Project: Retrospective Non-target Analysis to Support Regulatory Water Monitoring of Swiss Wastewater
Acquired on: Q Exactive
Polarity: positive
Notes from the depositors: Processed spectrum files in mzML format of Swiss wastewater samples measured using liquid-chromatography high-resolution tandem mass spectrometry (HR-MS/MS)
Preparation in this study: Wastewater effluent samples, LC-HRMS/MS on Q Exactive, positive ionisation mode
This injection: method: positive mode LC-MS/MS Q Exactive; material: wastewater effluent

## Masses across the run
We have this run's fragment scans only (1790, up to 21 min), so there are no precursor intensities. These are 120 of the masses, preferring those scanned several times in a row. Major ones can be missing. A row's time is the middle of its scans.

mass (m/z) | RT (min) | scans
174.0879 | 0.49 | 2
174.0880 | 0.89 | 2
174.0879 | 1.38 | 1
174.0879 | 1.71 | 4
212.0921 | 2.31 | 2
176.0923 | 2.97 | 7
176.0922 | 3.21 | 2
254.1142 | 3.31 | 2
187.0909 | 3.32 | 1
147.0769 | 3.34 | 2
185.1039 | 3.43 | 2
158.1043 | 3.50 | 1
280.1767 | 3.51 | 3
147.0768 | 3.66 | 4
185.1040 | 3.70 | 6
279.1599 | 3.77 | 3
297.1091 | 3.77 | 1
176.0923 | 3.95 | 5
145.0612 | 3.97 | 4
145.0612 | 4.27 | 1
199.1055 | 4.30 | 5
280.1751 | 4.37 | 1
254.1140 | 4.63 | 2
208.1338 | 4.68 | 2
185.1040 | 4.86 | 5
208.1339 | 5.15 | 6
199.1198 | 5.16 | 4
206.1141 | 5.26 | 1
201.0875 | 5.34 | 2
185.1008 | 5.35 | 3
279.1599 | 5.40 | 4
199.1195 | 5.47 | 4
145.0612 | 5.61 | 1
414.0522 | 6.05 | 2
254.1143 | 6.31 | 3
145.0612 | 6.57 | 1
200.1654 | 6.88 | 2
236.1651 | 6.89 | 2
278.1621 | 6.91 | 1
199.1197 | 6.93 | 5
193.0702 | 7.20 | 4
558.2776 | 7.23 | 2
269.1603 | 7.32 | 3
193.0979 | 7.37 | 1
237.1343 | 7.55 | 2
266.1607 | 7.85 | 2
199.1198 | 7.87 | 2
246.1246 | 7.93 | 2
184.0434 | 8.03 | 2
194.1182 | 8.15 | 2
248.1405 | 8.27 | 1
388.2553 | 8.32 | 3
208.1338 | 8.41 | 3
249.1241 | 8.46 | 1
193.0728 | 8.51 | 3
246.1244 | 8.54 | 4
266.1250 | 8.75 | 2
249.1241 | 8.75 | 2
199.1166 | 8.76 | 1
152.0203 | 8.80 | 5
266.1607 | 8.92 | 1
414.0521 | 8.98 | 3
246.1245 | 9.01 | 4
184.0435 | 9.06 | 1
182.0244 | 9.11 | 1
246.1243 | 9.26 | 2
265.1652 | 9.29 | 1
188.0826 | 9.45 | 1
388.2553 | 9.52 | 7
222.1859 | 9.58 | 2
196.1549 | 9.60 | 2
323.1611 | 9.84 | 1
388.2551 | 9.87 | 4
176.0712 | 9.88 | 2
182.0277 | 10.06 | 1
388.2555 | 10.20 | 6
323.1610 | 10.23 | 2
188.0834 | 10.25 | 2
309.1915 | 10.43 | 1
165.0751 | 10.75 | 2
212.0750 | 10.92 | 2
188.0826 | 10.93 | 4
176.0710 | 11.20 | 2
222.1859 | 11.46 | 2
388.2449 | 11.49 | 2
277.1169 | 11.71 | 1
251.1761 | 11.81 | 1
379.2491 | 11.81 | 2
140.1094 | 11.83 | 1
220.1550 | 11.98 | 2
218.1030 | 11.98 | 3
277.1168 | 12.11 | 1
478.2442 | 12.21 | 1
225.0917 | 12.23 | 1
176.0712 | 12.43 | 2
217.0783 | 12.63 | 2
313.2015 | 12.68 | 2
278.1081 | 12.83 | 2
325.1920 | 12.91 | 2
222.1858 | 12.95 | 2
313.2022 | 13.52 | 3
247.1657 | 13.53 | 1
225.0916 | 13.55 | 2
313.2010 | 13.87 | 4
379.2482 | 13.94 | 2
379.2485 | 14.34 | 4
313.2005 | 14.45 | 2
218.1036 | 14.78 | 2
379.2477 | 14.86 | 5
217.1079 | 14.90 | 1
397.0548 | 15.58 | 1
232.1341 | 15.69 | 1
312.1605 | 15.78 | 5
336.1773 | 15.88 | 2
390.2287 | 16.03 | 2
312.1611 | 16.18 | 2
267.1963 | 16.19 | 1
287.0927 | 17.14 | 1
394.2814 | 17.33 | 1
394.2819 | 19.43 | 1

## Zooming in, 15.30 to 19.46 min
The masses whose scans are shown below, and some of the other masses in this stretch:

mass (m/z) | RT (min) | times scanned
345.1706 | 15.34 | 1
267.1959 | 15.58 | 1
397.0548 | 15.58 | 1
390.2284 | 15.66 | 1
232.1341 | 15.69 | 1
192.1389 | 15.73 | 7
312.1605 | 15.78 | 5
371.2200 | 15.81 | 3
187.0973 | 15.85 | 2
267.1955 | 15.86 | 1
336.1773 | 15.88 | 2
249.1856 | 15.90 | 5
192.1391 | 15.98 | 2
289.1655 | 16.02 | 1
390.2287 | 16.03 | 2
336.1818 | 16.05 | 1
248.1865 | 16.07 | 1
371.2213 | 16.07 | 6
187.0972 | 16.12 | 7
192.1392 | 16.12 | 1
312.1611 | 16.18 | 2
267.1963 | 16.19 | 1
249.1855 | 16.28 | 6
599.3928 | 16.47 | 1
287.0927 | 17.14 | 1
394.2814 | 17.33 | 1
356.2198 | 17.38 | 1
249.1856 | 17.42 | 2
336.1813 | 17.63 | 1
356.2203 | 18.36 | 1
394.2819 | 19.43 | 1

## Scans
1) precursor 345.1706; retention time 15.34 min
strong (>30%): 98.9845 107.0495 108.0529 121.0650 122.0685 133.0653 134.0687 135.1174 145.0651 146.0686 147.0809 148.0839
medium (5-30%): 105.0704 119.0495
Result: Ion C20H25O5+, likely [M+H]+ of C20H24O5; structure open. Estimated probability 0.97.
Annotated peaks:
147.0809 C10H11O+
145.0651 C10H9O+
135.1174 C10H15+
133.0653 C9H9O+
121.0650 C8H9O+
119.0495 C8H7O+
107.0495 C7H7O+
105.0704 C8H9+

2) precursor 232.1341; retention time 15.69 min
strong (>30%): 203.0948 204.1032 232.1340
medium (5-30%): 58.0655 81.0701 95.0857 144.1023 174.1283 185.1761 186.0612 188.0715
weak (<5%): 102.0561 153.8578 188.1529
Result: Ion C14H18NO2+, likely [M+H]+ of C14H17NO2; structure open. Estimated probability 0.96.
Candidates, with the chance of each:
7-Diethylamino-4-methylcoumarin, CCN(CC)c1ccc2c(C)cc(=O)oc2c1 as [M+H]+, p=0.30
CCCN1CCOC2c3cc(O)ccc3OCC21 as [M+H-H2O]+, p=0.05
other, p=0.65
Annotated peaks:
232.1340 C14H18NO2+ precursor
204.1032 C12H14NO2+ (C2H4 lost)
203.0948 C12H13NO2+•
188.0715 C11H10NO2+ (C3H8 lost)
174.1283 C12H16N+ (C2H2O2 lost)
144.1023 C7H14NO2+ (C7H4 lost)
102.0561 C4H8NO2+
95.0857 C7H11+
81.0701 C6H9+
58.0655 C3H8N+

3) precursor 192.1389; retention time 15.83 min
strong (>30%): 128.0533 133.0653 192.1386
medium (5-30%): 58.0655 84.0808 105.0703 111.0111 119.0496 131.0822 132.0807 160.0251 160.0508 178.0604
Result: The ion is C12H18NO+.

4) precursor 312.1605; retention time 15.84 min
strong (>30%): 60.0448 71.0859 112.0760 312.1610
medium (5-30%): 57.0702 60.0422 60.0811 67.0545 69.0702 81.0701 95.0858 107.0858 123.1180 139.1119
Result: Tentative composition C19H22NO3+. Estimated probability 0.71.
Annotated peaks:
312.1610 C19H22NO3+ precursor
139.1119 C9H15O+
123.1180 C9H15+
112.0760 C6H10NO+
107.0858 C8H11+
95.0858 C7H11+
81.0701 C6H9+
71.0859 C5H11+
69.0702 C5H9+
67.0545 C5H7+
60.0811 C3H10N+
60.0448 C2H6NO+
57.0702 C4H9+

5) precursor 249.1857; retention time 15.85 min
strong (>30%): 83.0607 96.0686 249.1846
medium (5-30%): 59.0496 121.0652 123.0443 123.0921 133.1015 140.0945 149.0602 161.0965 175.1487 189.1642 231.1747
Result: The ion is C16H25O2+. A better scan would help confirm this.

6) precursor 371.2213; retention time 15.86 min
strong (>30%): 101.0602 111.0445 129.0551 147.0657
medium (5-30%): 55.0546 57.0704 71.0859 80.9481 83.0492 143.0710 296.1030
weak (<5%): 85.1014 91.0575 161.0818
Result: Fragments with one fitting formula: 147.0657 C6H11O4+, 143.0710 C7H11O3+, 129.0551 C6H9O3+, 111.0445 C6H7O2+, 101.0602 C5H9O2+, 83.0492 C5H7O+, 71.0859 C5H11+, 57.0704 C4H9+, 55.0546 C4H7+. Tentative formulas, best first: C16H36O7P+ 0.08. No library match.

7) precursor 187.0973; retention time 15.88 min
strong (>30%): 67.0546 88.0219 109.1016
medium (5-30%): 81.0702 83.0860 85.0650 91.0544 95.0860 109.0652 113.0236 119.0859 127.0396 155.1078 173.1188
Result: Ion C9H15O4+, likely [M+H]+ of C9H14O4; structure open. Estimated probability 0.88.
Annotated peaks:
127.0396 C6H7O3+ (C3H8O lost)
113.0236 C5H5O3+ (C4H10O lost)
109.1016 C8H13+ (CH2O4 lost)
109.0652 C7H9O+ (C2H6O3 lost)
95.0860 C7H11+ (C2H4O4 lost)
91.0544 C7H7+
85.0650 C5H9O+
83.0860 C6H11+
81.0702 C6H9+
67.0546 C5H7+

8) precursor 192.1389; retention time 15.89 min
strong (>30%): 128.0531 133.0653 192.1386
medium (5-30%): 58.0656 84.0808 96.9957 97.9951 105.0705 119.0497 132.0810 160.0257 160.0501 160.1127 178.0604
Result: The ion is C12H18NO+.

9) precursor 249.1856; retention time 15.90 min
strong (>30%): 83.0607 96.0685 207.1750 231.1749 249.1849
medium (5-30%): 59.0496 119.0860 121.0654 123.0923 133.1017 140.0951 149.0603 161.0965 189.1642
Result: The ion is C16H25O2+.

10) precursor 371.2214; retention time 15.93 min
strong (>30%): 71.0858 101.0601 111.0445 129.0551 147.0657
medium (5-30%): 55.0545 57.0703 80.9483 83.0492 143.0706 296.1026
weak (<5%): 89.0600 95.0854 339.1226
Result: Fragments with one fitting formula: 147.0657 C6H11O4+, 143.0706 C7H11O3+, 129.0551 C6H9O3+, 111.0445 C6H7O2+, 101.0601 C5H9O2+, 83.0492 C5H7O+, 71.0858 C5H11+, 57.0703 C4H9+, 55.0545 C4H7+. No formula scored well. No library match.

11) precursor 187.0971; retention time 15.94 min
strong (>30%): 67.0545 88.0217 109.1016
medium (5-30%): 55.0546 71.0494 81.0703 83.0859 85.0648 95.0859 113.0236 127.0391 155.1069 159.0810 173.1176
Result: Ion C9H15O4+, likely [M+H]+ of C9H14O4; structure open. Estimated probability 0.88.
Annotated peaks:
127.0391 C6H7O3+ (C3H8O lost)
113.0236 C5H5O3+ (C4H10O lost)
109.1016 C8H13+ (CH2O4 lost)
95.0859 C7H11+ (C2H4O4 lost)
85.0648 C5H9O+
83.0859 C6H11+
81.0703 C6H9+
71.0494 C4H7O+
67.0545 C5H7+
55.0546 C4H7+

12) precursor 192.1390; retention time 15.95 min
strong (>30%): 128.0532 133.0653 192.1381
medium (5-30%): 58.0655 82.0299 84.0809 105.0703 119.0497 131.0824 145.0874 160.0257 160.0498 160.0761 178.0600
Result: The ion is C12H18NO+.

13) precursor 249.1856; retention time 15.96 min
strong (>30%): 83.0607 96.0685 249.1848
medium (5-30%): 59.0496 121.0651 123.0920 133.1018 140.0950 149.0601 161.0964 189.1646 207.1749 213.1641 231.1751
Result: The ion is C16H25O2+. A better scan would help confirm this.

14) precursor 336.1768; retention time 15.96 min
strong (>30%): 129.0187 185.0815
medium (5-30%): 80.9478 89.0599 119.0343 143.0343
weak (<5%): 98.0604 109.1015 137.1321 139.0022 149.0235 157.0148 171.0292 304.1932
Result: Fragments with one fitting formula: 143.0343 C6H7O4+, 129.0187 C5H5O4+, 119.0343 C4H7O4+, 89.0599 C4H9O2+. No formula scored well. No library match.

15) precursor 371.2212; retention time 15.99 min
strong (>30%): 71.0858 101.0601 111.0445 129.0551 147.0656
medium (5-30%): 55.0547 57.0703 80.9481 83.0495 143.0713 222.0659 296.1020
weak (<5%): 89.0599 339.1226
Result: Fragments with one fitting formula: 147.0656 C6H11O4+, 129.0551 C6H9O3+, 111.0445 C6H7O2+, 101.0601 C5H9O2+, 83.0495 C5H7O+, 71.0858 C5H11+, 57.0703 C4H9+, 55.0547 C4H7+. Tentative formulas, best first: C16H36O7P+ 0.11. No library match.

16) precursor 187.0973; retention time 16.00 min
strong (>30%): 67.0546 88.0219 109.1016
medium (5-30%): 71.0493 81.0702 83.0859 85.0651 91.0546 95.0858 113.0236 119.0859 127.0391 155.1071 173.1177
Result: Ion C9H15O4+, likely [M+H]+ of C9H14O4; structure open. Estimated probability 0.88.
Annotated peaks:
127.0391 C6H7O3+ (C3H8O lost)
113.0236 C5H5O3+ (C4H10O lost)
109.1016 C8H13+ (CH2O4 lost)
95.0858 C7H11+ (C2H4O4 lost)
91.0546 C7H7+
85.0651 C5H9O+
83.0859 C6H11+
81.0702 C6H9+
71.0493 C4H7O+
67.0546 C5H7+

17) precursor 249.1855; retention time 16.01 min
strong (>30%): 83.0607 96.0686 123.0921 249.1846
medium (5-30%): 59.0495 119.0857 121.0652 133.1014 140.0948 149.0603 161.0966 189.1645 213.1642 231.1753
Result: The ion is C16H25O2+. A better scan would help confirm this.

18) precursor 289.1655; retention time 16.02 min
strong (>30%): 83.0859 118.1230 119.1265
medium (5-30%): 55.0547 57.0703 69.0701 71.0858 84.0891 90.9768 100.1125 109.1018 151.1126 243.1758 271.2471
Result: Tentative composition C14H25O6+. This spectrum alone may not be enough to confirm it. Much of the strong signal is not assigned to this ion.

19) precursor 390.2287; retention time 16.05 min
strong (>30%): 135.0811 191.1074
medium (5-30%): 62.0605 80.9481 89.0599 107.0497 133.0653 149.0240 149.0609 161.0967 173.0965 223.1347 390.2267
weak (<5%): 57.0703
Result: Ion C22H32NO5+, likely [M+NH4]+ of C22H28O5; structure open. Estimated probability 0.98. Class: Benzene and substituted derivatives.
Candidates for C22H28O5 [M+NH4]+, with the chance of each:
COCC(O)COc1ccc(C(C)(C)c2ccc(OCC3CO3)cc2)cc1, p=0.46
COC(CO)COc1ccc(C(C)(C)c2ccc(OCC3CO3)cc2)cc1, p=0.10
other, p=0.44
Annotated peaks:
390.2267 C22H32NO5+ precursor
191.1074 C12H15O2+
173.0965 C12H13O+
161.0967 C11H13O+
149.0609 C9H9O2+
149.0240 C8H5O3+
135.0811 C9H11O+
133.0653 C9H9O+
107.0497 C7H7O+
57.0703 C4H9+

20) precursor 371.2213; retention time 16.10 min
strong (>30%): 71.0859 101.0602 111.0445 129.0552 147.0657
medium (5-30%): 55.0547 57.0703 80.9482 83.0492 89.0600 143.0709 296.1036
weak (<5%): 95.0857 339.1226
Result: Fragments with one fitting formula: 147.0657 C6H11O4+, 143.0709 C7H11O3+, 129.0552 C6H9O3+, 111.0445 C6H7O2+, 101.0602 C5H9O2+, 89.0600 C4H9O2+, 83.0492 C5H7O+, 71.0859 C5H11+, 57.0703 C4H9+, 55.0547 C4H7+. No formula scored well. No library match.

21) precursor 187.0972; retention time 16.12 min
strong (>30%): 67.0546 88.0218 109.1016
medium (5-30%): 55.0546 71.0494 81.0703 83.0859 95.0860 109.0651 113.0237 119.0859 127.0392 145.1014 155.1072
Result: Ion C9H15O4+, likely [M+H]+ of C9H14O4; structure open. Estimated probability 0.88.
Annotated peaks:
127.0392 C6H7O3+ (C3H8O lost)
113.0237 C5H5O3+ (C4H10O lost)
109.1016 C8H13+ (CH2O4 lost)
109.0651 C7H9O+ (C2H6O3 lost)
95.0860 C7H11+ (C2H4O4 lost)
83.0859 C6H11+
81.0703 C6H9+
71.0494 C4H7O+
67.0546 C5H7+
55.0546 C4H7+

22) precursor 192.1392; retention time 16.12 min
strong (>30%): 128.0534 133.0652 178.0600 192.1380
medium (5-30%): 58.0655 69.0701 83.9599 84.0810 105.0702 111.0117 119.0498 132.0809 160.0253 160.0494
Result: The ion is C12H18NO+.

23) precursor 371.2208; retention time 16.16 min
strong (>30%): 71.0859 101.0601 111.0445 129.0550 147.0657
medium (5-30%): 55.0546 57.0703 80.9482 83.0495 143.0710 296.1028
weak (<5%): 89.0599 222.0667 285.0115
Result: Fragments with one fitting formula: 147.0657 C6H11O4+, 143.0710 C7H11O3+, 129.0550 C6H9O3+, 111.0445 C6H7O2+, 101.0601 C5H9O2+, 83.0495 C5H7O+, 71.0859 C5H11+, 57.0703 C4H9+, 55.0546 C4H7+. Tentative formulas, best first: C16H36O7P+ 0.24. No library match.

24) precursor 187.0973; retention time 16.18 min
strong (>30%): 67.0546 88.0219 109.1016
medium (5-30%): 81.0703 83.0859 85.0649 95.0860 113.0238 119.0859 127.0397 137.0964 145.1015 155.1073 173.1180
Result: Ion C9H15O4+, likely [M+H]+ of C9H14O4; structure open. Estimated probability 0.88.
Annotated peaks:
127.0397 C6H7O3+ (C3H8O lost)
113.0238 C5H5O3+ (C4H10O lost)
109.1016 C8H13+ (CH2O4 lost)
95.0860 C7H11+ (C2H4O4 lost)
85.0649 C5H9O+
83.0859 C6H11+
81.0703 C6H9+
67.0546 C5H7+

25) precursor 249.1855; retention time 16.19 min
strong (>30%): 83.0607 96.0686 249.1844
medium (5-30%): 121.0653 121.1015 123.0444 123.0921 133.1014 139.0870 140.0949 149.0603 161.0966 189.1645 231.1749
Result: Tentative composition C16H25O2+. This spectrum alone may not be enough to confirm it.

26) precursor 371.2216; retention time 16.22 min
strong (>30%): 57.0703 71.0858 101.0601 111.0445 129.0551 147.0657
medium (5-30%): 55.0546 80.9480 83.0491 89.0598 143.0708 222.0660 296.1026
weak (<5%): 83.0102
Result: Fragments with one fitting formula: 147.0657 C6H11O4+, 143.0708 C7H11O3+, 129.0551 C6H9O3+, 111.0445 C6H7O2+, 101.0601 C5H9O2+, 89.0598 C4H9O2+, 83.0491 C5H7O+, 71.0858 C5H11+, 57.0703 C4H9+, 55.0546 C4H7+. No formula scored well. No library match.

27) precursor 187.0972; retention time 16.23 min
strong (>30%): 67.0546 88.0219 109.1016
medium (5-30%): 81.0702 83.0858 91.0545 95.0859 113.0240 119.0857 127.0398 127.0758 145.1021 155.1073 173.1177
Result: Ion C9H15O4+, likely [M+H]+ of C9H14O4; structure open. Estimated probability 0.88.
Annotated peaks:
127.0758 C7H11O2+ (C2H4O2 lost)
127.0398 C6H7O3+ (C3H8O lost)
113.0240 C5H5O3+ (C4H10O lost)
109.1016 C8H13+ (CH2O4 lost)
95.0859 C7H11+ (C2H4O4 lost)
91.0545 C7H7+
83.0858 C6H11+
81.0702 C6H9+
67.0546 C5H7+

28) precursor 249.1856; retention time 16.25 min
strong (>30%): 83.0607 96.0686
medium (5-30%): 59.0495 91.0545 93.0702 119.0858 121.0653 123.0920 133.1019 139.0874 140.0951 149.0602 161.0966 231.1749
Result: Tentative composition C16H25O2+. This spectrum alone may not be enough to confirm it.

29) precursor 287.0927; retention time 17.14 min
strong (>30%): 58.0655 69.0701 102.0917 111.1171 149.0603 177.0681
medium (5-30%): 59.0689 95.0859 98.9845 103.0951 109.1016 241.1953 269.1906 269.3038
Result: Fragments with one fitting formula: 102.0917 C5H12NO+, 69.0701 C5H9+, 58.0655 C3H8N+. No formula scored well. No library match.

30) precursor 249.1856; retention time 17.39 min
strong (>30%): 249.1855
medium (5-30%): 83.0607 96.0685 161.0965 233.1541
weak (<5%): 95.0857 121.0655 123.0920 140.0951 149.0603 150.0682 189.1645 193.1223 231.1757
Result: Ion C16H25O2+, likely [M+H]+ of C16H24O2; structure open.

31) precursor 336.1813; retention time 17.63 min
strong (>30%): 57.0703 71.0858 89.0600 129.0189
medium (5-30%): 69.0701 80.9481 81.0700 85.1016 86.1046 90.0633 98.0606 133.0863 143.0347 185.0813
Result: Tentative composition C18H26NO5+. This spectrum alone may not be enough to confirm it. Estimated probability 0.59.
Annotated peaks:
185.0813 C9H13O4+
143.0347 C6H7O4+
129.0189 C5H5O4+
98.0606 C5H8NO+
85.1016 C6H13+
81.0700 C6H9+
71.0858 C5H11+
69.0701 C5H9+
57.0703 C4H9+

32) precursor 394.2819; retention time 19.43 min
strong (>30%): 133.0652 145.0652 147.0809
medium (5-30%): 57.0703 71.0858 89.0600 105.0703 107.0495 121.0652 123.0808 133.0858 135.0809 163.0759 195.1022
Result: Fragments with one fitting formula: 135.0809 C9H11O+, 123.0808 C8H11O+, 121.0652 C8H9O+, 107.0495 C7H7O+, 105.0703 C8H9+, 89.0600 C4H9O2+, 71.0858 C5H11+, 57.0703 C4H9+. Tentative formulas, best first: C19H40NO7+ 0.26. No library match.

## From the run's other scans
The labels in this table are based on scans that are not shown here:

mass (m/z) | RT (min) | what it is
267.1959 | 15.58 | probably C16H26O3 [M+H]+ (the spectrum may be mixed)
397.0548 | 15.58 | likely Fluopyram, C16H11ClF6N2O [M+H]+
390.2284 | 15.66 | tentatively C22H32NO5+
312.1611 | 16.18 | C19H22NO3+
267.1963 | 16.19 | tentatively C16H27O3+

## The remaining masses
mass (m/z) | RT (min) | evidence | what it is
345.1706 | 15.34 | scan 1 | probably C20H24O5 [M+H]+
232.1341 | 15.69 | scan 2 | probably C14H17NO2 [M+H]+
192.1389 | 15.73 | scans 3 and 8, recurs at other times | probably C12H18NO+ (perhaps background, or a peak's tail)
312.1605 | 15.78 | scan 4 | tentatively C19H22NO3+
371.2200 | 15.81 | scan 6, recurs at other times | no label (perhaps background, or a peak's tail)
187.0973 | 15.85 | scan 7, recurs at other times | probably C9H14O4 [M+H]+ (perhaps background, or a peak's tail)
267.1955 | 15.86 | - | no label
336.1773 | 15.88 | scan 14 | no label
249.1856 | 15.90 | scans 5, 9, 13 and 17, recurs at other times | probably C16H25O2+ (perhaps background, or a peak's tail)
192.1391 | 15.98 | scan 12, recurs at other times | probably C12H18NO+ (perhaps background, or a peak's tail)
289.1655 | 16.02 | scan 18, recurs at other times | tentatively C14H25O6+ (the spectrum may be mixed) (perhaps background, or a peak's tail)
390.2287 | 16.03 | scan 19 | probably C22H28O5 [M+NH4]+
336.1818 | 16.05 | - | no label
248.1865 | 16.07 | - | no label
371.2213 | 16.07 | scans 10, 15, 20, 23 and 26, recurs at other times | no label (perhaps background, or a peak's tail)
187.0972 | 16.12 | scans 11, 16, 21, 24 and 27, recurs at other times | probably C9H14O4 [M+H]+ (perhaps background, or a peak's tail)
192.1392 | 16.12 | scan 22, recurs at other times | probably C12H18NO+ (perhaps background, or a peak's tail)
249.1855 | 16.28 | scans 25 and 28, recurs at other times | tentatively C16H25O2+ (perhaps background, or a peak's tail)
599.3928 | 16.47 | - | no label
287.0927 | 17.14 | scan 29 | no label
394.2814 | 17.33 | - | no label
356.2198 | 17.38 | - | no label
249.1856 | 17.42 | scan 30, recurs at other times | probably C16H24O2 [M+H]+ (perhaps background, or a peak's tail)
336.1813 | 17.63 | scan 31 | tentatively C18H26NO5+
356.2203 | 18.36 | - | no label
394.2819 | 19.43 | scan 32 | no label